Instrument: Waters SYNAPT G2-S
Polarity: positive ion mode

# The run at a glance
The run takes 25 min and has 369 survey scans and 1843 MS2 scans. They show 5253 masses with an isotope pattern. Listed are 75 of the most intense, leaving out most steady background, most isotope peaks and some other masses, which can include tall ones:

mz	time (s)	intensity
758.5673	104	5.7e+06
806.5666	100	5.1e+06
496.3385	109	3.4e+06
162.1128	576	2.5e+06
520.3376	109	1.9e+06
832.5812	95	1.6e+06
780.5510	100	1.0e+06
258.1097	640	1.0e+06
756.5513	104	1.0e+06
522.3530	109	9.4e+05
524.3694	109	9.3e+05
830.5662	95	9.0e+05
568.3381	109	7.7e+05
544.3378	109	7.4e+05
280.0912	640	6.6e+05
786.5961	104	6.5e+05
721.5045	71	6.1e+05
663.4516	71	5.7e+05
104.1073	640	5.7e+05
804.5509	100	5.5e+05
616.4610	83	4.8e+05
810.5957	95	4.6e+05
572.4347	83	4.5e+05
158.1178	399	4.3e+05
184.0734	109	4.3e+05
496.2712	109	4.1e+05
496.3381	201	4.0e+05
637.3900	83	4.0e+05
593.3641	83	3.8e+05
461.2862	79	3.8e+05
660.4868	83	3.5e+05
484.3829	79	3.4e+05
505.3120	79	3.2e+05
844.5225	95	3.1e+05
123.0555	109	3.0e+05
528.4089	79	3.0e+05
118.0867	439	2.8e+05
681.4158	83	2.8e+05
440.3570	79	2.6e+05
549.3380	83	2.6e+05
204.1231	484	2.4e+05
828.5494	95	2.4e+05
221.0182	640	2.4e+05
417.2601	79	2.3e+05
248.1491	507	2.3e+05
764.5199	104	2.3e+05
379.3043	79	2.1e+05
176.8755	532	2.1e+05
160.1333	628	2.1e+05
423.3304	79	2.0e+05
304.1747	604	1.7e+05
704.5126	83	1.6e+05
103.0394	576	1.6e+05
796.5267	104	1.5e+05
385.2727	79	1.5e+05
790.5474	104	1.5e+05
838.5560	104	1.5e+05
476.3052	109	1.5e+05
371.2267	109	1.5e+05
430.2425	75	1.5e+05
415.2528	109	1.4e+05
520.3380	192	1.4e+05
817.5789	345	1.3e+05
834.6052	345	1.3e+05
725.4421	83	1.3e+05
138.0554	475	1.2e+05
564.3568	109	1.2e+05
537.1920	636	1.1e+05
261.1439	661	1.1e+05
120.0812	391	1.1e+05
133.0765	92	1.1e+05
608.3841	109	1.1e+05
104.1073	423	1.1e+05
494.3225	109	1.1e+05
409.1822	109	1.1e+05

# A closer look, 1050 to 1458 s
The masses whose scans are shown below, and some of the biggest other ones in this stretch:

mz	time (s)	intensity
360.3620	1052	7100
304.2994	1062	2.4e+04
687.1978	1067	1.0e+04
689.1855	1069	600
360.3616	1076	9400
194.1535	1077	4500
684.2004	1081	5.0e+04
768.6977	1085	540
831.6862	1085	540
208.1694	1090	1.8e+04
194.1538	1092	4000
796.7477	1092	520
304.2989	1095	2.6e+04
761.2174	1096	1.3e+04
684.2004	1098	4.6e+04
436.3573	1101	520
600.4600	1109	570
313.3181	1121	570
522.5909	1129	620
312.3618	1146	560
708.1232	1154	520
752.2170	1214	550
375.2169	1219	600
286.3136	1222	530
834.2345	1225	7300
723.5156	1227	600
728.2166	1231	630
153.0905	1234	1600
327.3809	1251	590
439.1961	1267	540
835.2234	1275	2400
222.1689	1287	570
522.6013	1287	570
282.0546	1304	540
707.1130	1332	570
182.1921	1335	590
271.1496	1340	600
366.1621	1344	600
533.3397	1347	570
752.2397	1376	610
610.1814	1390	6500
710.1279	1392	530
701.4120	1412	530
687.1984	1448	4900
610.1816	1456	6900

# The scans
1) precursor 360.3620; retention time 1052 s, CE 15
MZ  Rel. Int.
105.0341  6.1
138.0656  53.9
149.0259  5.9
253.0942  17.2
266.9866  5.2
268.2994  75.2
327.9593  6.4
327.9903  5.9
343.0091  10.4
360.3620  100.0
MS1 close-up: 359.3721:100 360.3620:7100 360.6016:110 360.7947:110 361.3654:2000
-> Composition C25H46N+; not identified further. A better scan would help confirm this.

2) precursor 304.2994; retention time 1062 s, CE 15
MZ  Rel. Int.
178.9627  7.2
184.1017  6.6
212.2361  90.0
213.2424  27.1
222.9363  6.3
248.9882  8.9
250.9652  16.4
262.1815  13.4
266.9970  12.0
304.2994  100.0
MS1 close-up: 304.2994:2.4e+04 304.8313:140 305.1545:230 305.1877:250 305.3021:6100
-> Composition C21H38N+; not identified further. A better scan would help confirm this.

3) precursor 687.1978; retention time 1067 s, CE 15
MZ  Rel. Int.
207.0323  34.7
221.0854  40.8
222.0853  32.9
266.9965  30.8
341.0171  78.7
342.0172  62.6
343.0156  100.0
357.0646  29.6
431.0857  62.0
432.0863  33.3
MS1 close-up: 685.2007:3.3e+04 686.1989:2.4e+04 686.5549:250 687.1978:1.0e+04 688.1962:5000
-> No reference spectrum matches. Formula: undetermined.

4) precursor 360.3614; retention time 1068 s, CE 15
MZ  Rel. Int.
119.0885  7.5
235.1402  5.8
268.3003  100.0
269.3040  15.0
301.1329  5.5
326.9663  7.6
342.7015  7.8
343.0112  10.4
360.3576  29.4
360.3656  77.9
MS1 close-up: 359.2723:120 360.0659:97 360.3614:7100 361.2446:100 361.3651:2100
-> Tentatively Cetalkonium, CCCCCCCCCCCCCCCC[N+](C)(C)Cc1ccccc1 or a related isomer (C25H46N, [M]+). Estimated probability 0.58.
Peak formulas, by exact mass:
- 360.3656 = C25H46N+ precursor
- 268.3003 = C18H38N+

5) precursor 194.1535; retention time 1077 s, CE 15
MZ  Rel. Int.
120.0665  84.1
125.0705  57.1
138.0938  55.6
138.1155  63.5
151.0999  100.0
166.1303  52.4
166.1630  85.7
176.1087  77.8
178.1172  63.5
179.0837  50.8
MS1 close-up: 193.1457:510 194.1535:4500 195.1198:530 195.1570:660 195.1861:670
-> Composition C12H20NO+; not identified further. A better scan would help confirm this. Some main peaks are unassigned, so the spectrum may be mixed.

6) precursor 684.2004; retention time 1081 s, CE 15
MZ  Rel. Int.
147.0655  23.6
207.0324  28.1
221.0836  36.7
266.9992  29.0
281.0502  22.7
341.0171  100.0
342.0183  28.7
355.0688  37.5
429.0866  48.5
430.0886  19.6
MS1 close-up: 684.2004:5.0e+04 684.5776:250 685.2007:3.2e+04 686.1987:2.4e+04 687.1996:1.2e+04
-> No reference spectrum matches. Formula: undetermined. Fragments with one fitting formula: 147.0655 C6H11O4+.

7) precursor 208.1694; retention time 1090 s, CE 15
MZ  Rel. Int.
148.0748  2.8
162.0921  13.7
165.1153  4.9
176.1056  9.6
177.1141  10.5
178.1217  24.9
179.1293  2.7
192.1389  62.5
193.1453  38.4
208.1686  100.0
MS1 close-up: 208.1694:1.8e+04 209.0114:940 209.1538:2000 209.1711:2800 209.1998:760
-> Tentative composition C13H22NO+. Estimated probability 0.57.
Peak formulas, by exact mass:
- 208.1686 = C13H22NO+ precursor
- 193.1453 = C12H19NO+•
- 192.1389 = C12H18NO+
Possible structures for C13H21NO [M+H]+ (probability):
- CC(C)(C)c1ccc(O)c(C(C)(C)C)n1 (in silico) (0.13)
- none of these (0.87)

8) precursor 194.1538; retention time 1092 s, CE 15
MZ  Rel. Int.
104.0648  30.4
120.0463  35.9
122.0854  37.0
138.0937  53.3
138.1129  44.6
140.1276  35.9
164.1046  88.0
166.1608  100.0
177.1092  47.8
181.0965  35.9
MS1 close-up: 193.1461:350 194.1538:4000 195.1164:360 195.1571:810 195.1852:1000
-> Tentative composition C12H20NO+. A better scan would help confirm this. Some main peaks are unassigned, so the spectrum may be mixed.

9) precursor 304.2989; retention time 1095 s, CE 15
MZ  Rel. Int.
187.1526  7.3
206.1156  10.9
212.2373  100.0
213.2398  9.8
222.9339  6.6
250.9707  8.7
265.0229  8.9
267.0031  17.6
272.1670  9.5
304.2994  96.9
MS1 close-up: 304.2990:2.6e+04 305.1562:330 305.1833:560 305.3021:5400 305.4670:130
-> Tentatively Benzododecinium, CCCCCCCCCCCC[N+](C)(C)Cc1ccccc1 or a related isomer (C21H38N, [M]+). Estimated probability 0.70.
Peak formulas, by exact mass:
- 304.2994 = C21H38N+ precursor
- 212.2373 = C14H30N+
Possible structures for C21H38N [M]+ (probability):
- Benzododecinium, CCCCCCCCCCCC[N+](C)(C)Cc1ccccc1 (0.38)
- none of these (0.62)

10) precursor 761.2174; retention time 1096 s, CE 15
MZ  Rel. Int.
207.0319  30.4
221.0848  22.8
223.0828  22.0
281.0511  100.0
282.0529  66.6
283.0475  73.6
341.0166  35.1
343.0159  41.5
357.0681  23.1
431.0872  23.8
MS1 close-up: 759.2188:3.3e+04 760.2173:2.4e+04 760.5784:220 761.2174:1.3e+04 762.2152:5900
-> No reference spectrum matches. Formula: undetermined.

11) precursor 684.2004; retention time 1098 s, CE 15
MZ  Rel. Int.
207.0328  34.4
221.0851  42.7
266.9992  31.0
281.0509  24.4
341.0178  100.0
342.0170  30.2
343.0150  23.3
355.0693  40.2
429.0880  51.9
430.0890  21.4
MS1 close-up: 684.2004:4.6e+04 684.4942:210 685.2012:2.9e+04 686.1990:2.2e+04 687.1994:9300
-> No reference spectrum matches. Formula: undetermined.

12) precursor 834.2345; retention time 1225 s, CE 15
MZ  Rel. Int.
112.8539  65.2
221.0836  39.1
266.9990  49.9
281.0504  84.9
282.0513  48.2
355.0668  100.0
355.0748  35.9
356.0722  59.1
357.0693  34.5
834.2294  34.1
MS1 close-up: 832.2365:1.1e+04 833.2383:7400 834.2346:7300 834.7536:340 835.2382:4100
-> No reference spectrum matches. Formula: undetermined.

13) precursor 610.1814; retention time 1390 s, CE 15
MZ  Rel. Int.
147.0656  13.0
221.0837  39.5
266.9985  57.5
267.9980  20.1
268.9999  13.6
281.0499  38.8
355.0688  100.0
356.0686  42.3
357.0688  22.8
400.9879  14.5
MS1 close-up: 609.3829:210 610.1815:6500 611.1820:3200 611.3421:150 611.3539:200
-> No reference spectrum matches. Formula: undetermined. Fragments with one fitting formula: 147.0656 C6H11O4+.

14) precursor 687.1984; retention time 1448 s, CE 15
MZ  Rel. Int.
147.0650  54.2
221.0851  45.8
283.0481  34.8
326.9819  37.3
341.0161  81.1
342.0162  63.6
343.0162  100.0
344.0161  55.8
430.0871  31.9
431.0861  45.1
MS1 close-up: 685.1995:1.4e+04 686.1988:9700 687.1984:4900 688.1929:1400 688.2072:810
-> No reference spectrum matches. Formula: undetermined. Fragments with one fitting formula: 147.0650 C6H11O4+.

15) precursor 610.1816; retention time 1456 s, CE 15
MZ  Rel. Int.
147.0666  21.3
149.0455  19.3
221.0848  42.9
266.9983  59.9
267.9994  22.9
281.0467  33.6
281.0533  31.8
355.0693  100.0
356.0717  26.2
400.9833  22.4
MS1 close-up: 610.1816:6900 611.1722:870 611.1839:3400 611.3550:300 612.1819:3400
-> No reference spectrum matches. Formula: undetermined. Fragments with one fitting formula: 149.0455 C6H5N4O+, 147.0666 C7H7N4+.

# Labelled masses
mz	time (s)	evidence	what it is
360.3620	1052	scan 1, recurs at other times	probably C25H46N+ (perhaps background, or a peak's tail)
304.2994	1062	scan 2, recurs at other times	probably C21H38N+ (perhaps background, or a peak's tail)
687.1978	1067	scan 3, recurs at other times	no label (perhaps background, or a peak's tail)
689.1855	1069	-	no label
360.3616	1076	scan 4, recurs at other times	tentatively Cetalkonium or an isomer, C25H46N [M]+, usually a lab contaminant (perhaps background, or a peak's tail)
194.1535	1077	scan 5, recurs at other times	probably C12H20NO+ (the spectrum may be mixed) (perhaps background, or a peak's tail)
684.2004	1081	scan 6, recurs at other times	no label (perhaps background, or a peak's tail)
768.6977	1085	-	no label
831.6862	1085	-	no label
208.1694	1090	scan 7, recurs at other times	tentatively C13H22NO+ (perhaps background, or a peak's tail)
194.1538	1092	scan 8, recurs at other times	tentatively C12H20NO+ (the spectrum may be mixed) (perhaps background, or a peak's tail)
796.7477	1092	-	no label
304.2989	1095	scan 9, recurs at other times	tentatively Benzododecinium or an isomer, C21H38N [M]+, usually a lab contaminant (perhaps background, or a peak's tail)
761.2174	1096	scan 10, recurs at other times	no label (perhaps background, or a peak's tail)
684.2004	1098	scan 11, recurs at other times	no label (perhaps background, or a peak's tail)
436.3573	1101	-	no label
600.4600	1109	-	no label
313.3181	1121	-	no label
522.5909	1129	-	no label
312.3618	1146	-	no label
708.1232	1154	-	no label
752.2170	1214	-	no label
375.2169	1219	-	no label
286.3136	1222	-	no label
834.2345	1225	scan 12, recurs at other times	no label (perhaps background, or a peak's tail)
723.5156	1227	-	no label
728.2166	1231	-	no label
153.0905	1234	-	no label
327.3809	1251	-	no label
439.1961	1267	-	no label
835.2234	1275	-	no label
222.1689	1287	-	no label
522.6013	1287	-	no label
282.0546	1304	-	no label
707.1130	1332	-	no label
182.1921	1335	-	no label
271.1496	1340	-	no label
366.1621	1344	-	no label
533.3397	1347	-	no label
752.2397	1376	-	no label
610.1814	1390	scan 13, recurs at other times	no label (perhaps background, or a peak's tail)
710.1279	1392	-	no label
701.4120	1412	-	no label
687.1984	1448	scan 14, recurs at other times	no label (perhaps background, or a peak's tail)
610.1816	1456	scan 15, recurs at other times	no label (perhaps background, or a peak's tail)